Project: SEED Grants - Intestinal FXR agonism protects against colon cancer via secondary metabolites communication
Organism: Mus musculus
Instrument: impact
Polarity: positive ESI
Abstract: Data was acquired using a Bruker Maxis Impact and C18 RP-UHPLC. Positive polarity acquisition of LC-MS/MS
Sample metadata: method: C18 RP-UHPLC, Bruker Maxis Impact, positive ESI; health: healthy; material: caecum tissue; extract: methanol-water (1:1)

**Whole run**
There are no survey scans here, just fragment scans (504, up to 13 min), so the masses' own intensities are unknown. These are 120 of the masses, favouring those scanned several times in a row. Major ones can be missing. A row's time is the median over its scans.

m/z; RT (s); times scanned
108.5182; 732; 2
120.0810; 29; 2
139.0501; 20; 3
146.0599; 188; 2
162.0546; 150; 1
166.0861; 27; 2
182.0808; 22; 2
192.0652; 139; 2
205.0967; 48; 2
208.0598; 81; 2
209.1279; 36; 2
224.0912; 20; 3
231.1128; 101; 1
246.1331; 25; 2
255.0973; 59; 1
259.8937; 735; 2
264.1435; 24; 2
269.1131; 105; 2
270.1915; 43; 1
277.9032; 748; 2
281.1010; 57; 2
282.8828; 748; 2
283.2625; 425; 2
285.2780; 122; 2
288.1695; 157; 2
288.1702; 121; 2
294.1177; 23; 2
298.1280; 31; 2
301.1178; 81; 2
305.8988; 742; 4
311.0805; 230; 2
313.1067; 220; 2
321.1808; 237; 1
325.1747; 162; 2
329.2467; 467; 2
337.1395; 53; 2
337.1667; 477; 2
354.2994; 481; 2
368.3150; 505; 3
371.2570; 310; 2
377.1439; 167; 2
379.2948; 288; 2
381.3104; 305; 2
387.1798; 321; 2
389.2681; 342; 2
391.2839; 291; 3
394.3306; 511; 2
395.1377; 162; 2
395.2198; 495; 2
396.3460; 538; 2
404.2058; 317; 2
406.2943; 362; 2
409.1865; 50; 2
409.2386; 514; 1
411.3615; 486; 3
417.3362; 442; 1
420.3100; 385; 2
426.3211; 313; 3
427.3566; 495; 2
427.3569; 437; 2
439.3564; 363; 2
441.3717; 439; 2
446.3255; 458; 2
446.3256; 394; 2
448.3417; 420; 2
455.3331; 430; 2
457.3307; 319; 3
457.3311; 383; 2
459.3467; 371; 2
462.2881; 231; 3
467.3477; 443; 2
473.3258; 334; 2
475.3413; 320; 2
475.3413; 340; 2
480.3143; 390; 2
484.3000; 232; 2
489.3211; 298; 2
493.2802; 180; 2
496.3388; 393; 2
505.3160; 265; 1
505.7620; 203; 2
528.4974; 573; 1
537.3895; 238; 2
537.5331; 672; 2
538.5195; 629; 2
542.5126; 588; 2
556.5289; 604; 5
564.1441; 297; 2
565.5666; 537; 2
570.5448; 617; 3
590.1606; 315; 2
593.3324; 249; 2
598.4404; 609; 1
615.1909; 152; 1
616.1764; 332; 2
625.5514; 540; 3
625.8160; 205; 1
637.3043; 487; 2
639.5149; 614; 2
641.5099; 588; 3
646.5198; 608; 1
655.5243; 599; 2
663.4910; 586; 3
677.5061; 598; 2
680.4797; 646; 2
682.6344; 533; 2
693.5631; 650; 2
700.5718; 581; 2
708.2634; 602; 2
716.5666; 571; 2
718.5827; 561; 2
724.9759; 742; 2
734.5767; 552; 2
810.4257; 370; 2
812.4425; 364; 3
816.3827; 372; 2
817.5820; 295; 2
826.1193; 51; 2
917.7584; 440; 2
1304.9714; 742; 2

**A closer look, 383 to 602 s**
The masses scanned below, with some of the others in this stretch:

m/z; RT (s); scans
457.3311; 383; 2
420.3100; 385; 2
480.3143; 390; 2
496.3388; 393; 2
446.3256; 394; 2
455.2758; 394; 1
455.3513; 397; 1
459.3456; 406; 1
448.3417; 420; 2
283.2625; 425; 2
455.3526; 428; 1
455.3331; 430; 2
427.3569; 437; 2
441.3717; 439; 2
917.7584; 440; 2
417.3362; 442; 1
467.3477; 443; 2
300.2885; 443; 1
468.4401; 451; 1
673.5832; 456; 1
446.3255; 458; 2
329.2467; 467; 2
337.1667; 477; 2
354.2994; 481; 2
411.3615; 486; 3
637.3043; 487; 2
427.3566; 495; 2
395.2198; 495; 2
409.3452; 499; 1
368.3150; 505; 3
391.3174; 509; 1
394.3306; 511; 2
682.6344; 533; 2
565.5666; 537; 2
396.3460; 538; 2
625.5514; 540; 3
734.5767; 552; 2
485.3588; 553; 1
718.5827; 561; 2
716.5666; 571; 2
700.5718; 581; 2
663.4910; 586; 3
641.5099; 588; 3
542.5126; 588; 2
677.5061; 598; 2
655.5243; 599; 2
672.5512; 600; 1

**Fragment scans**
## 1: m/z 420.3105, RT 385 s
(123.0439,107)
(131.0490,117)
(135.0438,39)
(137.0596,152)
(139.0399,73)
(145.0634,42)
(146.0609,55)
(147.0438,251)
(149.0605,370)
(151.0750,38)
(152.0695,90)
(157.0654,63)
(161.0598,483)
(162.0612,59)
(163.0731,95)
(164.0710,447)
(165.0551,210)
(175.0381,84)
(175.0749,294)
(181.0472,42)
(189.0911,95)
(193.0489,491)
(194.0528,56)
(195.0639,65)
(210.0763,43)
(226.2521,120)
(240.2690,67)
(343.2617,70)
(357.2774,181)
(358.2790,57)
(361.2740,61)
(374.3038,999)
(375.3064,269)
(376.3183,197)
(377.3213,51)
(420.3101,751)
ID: Ion C25H42NO4+, likely [M+H]+ of C25H41NO4; structure open.
Structure candidates for C25H41NO4 [M+H]+, most likely first:
  CCCCCCCCCCCCCCCC1NC(C(=O)O)Cc2cc(O)c(O)cc21 (in silico): 0.16
  something else: 0.84
Fragment ions:
  420.3101 precursor
  374.3038 C24H40NO2+ loss of CH2O2
  361.2740 C23H37O3+ loss of C2H5NO
  357.2774 C24H37O2+ loss of CH5NO2
  343.2617 C23H35O2+ loss of C2H7NO2
  240.2690 C16H34N+
  226.2521 C15H32N+
  210.0763 C10H12NO4+
  195.0639 C10H11O4+
  193.0489 C10H9O4+
  189.0911 C12H13O2+
  175.0749 C11H11O2+
  175.0381 C10H7O3+
  165.0551 C9H9O3+
  164.0710 C9H10NO2+
  161.0598 C10H9O2+
  157.0654 C11H9O+
  152.0695 C8H10NO2+
  147.0438 C9H7O2+
  137.0596 C8H9O2+
  131.0490 C9H7O+
  123.0439 C7H7O2+

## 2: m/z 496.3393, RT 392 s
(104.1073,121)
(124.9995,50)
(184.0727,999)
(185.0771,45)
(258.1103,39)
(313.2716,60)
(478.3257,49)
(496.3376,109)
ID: LPC 16:0, C24H50NO7P, [M+H]+; lysophosphatidylcholine by its class-specific fragments.
Fragment ions:
  496.3376 precursor
  184.0727 C5H15NO4P+
  124.9995 C2H6O4P+
  104.1073 C5H14NO+

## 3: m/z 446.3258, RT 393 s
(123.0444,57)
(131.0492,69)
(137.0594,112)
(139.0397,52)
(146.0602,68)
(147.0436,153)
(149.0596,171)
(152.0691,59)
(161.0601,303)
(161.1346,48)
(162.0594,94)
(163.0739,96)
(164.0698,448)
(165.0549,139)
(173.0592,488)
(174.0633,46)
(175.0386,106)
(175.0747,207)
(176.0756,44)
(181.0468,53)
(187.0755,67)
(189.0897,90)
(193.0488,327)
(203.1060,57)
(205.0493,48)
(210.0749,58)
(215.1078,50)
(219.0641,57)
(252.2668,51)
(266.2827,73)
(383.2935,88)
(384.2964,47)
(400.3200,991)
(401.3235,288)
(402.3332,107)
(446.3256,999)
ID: The ion is C27H44NO4+.
Fragment ions:
  446.3256 precursor
  400.3200 C26H42NO2+ loss of CH2O2
  383.2935 C26H39O2+ loss of CH5NO2
  219.0641 C12H11O4+
  210.0749 C10H12NO4+
  205.0493 C11H9O4+
  203.1060 C13H15O2+
  193.0488 C10H9O4+
  189.0897 C12H13O2+
  187.0755 C12H11O2+
  175.0747 C11H11O2+
  175.0386 C10H7O3+
  173.0592 C11H9O2+
  165.0549 C9H9O3+
  164.0698 C9H10NO2+
  161.0601 C10H9O2+
  149.0596 C9H9O2+
  147.0436 C9H7O2+
  146.0602 C9H8NO+
  139.0397 C7H7O3+
  137.0594 C8H9O2+
  131.0492 C9H7O+
  123.0444 C7H7O2+

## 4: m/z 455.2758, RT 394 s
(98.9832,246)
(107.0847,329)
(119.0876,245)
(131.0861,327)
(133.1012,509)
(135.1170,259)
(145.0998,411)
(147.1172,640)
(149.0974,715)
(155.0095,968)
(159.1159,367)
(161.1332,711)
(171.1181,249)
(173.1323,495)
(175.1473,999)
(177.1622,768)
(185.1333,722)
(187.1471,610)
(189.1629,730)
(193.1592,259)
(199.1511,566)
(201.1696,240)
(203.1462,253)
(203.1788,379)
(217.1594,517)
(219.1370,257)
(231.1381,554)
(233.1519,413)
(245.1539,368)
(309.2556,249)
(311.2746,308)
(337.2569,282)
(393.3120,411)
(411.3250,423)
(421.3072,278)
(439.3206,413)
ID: Tentative composition C26H40NaO5+.
Fragment ions:
  245.1539 C16H21O2+
  231.1381 C15H19O2+
  219.1370 C14H19O2+
  203.1788 C15H23+
  193.1592 C13H21O+
  189.1629 C14H21+
  187.1471 C14H19+
  175.1473 C13H19+
  173.1323 C13H17+
  159.1159 C12H15+
  147.1172 C11H15+
  135.1170 C10H15+
  133.1012 C10H13+
  131.0861 C10H11+
  107.0847 C8H11+

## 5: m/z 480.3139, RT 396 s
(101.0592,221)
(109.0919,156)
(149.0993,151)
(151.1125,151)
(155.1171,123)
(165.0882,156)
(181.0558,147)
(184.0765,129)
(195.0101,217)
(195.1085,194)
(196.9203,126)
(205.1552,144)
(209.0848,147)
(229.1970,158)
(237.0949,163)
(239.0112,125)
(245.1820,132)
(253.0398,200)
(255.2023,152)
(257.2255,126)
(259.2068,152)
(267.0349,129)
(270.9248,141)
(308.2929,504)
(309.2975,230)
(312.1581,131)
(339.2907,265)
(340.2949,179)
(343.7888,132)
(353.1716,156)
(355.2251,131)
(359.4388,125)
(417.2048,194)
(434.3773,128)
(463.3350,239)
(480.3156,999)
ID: Tentative composition C27H46NO4S+. This spectrum alone may not be enough to confirm it.

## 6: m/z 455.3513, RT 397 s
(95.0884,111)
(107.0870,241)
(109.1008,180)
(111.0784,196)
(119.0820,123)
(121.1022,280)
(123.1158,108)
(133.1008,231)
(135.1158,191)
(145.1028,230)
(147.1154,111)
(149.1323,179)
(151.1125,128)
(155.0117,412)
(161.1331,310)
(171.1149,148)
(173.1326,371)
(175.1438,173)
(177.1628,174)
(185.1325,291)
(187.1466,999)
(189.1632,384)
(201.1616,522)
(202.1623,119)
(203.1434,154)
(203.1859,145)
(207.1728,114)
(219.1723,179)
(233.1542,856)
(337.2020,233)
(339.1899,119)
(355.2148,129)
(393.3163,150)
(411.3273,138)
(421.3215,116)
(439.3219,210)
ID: Ion C30H47O3+, likely [M+H]+ of C30H46O3; structure open.

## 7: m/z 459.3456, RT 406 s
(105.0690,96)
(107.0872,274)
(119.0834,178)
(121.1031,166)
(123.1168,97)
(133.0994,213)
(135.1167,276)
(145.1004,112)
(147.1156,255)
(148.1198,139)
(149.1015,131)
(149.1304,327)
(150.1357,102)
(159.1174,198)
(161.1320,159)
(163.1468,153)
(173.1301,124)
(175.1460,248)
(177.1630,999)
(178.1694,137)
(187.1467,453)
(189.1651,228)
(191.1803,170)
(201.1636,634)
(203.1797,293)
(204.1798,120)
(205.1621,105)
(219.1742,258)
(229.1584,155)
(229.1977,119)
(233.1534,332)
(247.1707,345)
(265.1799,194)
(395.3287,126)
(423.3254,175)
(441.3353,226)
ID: The ion is C29H47O4+. This scan alone may not settle the call.
Fragment ions:
  441.3353 C29H45O3+ loss of H2O
  423.3254 C29H43O2+ loss of 2 H2O
  395.3287 C28H43O+ loss of CH2O2 + H2O
  265.1799 C16H25O3+
  233.1534 C15H21O2+
  229.1584 C16H21O+
  219.1742 C15H23O+
  203.1797 C15H23+
  201.1636 C15H21+
  177.1630 C13H21+
  163.1468 C12H19+
  161.1320 C12H17+
  159.1174 C12H15+
  147.1156 C11H15+
  145.1004 C11H13+
  135.1167 C10H15+
  123.1168 C9H15+
  105.0690 C8H9+

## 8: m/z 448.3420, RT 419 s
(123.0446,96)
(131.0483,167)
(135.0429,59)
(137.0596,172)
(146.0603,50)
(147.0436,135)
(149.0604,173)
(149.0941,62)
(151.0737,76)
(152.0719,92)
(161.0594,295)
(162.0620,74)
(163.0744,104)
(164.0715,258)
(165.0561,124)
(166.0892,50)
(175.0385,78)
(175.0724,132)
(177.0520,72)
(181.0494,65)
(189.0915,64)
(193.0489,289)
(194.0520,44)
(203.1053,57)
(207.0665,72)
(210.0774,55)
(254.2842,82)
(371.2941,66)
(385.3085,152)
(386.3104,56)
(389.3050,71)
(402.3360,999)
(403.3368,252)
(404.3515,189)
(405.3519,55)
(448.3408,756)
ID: The ion is C27H46NO4+.
Fragment ions:
  448.3408 precursor
  404.3515 C26H46NO2+ loss of CO2
  402.3360 C26H44NO2+ loss of CH2O2
  389.3050 C25H41O3+ loss of C2H5NO
  385.3085 C26H41O2+ loss of CH5NO2
  371.2941 C25H39O2+ loss of C2H7NO2
  254.2842 C17H36N+
  203.1053 C13H15O2+
  193.0489 C10H9O4+
  189.0915 C12H13O2+
  181.0494 C9H9O4+
  175.0385 C10H7O3+
  165.0561 C12H7N+•
  163.0744 C10H11O2+
  161.0594 C10H9O2+
  149.0604 C9H9O2+
  147.0436 C9H7O2+
  146.0603 C9H8NO+
  137.0596 C8H9O2+
  135.0429 C8H7O2+
  131.0483 C9H7O+
  123.0446 C7H7O2+

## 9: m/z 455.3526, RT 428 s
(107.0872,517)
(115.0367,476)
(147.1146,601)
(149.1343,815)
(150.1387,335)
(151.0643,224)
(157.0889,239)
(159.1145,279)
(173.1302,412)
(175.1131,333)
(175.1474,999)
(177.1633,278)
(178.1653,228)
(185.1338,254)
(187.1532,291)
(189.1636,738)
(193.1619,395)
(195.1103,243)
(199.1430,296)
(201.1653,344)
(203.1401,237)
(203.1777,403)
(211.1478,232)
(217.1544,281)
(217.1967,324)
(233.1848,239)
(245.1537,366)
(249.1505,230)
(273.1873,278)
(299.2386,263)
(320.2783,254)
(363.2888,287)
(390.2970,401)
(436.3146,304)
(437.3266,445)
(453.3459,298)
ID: The ion is C30H47O3+. This scan alone may not settle the call.

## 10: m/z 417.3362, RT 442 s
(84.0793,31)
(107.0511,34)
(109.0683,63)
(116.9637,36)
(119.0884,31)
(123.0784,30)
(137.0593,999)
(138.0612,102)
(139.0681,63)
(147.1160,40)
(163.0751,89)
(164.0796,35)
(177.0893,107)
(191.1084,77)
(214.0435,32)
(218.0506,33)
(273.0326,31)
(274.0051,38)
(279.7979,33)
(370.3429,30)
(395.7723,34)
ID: Tentative composition C27H45O3+.
Fragment ions:
  163.0751 C10H11O2+
  137.0593 C8H9O2+

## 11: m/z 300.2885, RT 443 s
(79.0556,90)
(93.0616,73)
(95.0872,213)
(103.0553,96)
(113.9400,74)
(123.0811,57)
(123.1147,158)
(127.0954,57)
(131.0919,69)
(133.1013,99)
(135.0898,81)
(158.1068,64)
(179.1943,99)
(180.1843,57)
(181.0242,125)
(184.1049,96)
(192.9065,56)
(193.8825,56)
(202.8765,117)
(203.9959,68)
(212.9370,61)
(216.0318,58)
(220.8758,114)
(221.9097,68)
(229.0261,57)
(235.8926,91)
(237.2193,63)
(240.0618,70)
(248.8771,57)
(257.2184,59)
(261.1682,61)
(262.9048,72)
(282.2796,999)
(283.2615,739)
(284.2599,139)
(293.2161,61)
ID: Ion C18H38NO2+, likely [M+H]+ of C18H37NO2; structure open.
Structure candidates for C18H37NO2 [M+H]+, most likely first:
  Palmitoylethanolamide, CCCCCCCCCCCCCCCC(=O)NCCO: 0.28
  something else: 0.72
Fragment ions:
  283.2615 C18H35O2+ loss of NH3
  282.2796 C18H36NO+ loss of H2O
  133.1013 C10H13+
  123.0811 C8H11O+

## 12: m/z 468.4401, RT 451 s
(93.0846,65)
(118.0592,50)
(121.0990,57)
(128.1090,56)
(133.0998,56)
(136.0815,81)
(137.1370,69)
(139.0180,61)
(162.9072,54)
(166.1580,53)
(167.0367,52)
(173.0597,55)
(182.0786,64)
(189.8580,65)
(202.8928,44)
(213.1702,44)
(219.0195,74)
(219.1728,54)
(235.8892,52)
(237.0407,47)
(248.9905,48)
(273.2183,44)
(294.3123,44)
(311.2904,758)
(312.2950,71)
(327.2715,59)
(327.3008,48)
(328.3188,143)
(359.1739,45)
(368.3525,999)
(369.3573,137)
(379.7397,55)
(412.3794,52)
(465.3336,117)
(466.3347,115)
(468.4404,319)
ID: The ion is C29H58NO3+.

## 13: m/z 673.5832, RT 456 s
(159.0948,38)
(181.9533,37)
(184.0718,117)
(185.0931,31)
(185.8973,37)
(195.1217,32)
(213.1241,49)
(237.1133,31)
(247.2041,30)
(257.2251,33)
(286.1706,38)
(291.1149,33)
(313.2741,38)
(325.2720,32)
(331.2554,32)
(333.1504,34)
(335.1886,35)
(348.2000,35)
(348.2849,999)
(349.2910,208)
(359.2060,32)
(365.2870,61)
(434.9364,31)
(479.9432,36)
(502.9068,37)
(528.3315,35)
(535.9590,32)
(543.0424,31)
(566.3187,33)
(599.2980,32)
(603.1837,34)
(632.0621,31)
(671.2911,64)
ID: The ion is C40H78N2NaO4+. Another ion of the same compound would help confirm this.

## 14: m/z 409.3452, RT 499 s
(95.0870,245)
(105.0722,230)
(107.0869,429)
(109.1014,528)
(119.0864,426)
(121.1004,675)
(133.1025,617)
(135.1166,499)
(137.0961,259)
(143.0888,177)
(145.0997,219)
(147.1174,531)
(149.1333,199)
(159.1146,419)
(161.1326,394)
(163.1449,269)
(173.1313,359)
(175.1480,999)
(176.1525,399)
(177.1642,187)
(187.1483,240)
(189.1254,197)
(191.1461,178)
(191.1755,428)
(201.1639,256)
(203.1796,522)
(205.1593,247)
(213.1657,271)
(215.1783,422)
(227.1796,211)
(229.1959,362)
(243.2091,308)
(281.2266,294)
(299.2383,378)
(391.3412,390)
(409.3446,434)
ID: The ion is C29H45O+.

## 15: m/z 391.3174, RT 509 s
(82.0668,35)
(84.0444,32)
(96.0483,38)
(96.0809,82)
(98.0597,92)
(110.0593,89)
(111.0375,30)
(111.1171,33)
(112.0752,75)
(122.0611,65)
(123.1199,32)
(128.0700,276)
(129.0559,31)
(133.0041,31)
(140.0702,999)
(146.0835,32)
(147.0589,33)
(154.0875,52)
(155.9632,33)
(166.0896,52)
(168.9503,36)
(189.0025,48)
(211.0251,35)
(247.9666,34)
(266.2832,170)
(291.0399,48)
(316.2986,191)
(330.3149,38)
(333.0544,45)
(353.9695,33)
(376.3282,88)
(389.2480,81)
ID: By mass alone: 140.0702 C7H10NO2+, 128.0700 C6H10NO2+, 112.0752 C6H10NO+, 98.0597 C5H8NO+, 96.0809 C6H10N+. Formula: undetermined. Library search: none.

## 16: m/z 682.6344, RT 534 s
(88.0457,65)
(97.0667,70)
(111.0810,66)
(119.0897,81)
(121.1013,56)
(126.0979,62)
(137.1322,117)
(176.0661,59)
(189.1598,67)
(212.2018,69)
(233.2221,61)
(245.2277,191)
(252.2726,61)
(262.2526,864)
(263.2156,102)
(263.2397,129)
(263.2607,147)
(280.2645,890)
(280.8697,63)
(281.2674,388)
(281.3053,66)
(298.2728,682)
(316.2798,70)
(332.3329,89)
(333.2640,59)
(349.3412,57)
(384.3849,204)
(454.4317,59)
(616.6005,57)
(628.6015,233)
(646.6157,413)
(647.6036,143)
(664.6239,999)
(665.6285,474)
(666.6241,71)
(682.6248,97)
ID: Tentative composition C42H84NO5+. This scan alone may not settle the call.
Fragment ions:
  664.6239 C42H82NO4+ loss of H2O
  628.6015 C42H78NO2+ loss of 3 H2O
  616.6005 C41H78NO2+
  333.2640 C18H37O5+
  298.2728 C18H36NO2+
  262.2526 C18H32N+
  137.1322 C10H17+
  121.1013 C9H13+
  111.0810 C7H11O+

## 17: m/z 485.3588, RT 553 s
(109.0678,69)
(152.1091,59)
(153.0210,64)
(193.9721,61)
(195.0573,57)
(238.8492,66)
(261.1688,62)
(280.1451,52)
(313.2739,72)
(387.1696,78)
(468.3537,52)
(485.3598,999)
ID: Tentative composition C29H50NaO4+. Another ion of the same compound would help confirm this.

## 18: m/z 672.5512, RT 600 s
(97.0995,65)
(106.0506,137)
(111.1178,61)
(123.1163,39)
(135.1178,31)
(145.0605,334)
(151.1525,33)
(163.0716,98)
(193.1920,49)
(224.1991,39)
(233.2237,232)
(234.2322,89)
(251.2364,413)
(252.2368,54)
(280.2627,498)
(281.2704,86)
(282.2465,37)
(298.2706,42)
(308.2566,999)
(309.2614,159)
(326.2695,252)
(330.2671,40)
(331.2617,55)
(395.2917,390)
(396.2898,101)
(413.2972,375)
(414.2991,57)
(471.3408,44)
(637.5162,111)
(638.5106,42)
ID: Ion C37H74N3O7+, likely [M+NH4]+ of C37H70N2O7; structure open.

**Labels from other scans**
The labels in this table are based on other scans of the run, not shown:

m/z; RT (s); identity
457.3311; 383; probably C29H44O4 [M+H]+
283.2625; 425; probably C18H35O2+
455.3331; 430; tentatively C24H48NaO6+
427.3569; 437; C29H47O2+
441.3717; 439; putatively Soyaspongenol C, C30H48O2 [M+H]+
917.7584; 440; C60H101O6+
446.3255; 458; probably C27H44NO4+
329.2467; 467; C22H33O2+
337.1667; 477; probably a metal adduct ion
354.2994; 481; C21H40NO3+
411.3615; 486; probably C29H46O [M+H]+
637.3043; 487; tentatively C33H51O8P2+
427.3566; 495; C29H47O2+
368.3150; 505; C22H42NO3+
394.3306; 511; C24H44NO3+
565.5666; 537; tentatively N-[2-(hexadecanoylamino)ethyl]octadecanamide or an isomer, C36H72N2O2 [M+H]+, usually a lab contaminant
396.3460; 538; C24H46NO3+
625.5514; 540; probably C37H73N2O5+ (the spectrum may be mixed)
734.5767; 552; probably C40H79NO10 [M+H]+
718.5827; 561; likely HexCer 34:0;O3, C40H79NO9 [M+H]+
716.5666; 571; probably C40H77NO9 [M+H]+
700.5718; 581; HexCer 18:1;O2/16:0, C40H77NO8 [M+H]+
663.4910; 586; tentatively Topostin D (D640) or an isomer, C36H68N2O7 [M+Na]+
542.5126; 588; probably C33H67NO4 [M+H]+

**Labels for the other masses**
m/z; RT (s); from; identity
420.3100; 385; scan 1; probably C25H41NO4 [M+H]+
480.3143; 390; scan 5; tentatively C27H46NO4S+
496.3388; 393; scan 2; LPC 16:0, C24H50NO7P [M+H]+
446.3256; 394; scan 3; C27H44NO4+
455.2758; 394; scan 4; tentatively C26H40NaO5+
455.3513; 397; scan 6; probably C30H46O3 [M+H]+
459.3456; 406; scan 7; probably C29H47O4+
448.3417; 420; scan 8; C27H46NO4+
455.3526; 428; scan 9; probably C30H47O3+
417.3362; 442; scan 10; tentatively C27H45O3+
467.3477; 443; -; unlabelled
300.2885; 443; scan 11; probably C18H37NO2 [M+H]+
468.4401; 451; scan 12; probably C29H58NO3+
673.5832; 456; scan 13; probably C40H78N2NaO4+
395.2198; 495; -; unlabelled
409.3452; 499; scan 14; probably C29H45O+
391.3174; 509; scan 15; unlabelled
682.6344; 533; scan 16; tentatively C42H84NO5+
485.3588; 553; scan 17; tentatively C29H50NaO4+
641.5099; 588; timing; probably [M+H]+ of the molecule that gives 663.4910 (tentatively Topostin D (D640) or an isomer)
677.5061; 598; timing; probably [M+Na]+ of the molecule that gives 672.5512 (C37H70N2O7)
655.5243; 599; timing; probably [M+H]+ of the molecule that gives 672.5512 (C37H70N2O7)
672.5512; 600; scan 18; probably C37H70N2O7 [M+NH4]+

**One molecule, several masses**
- At 586 s, 2 masses probably come from one molecule, tentatively Topostin D (D640) or an isomer (C36H68N2O7): 663.4910 [M+Na]+ and 641.5099 [M+H]+.
- At 600 s, 3 masses probably come from one molecule, C37H70N2O7: 672.5512 [M+NH4]+, 655.5243 [M+H]+ and 677.5061 [M+Na]+.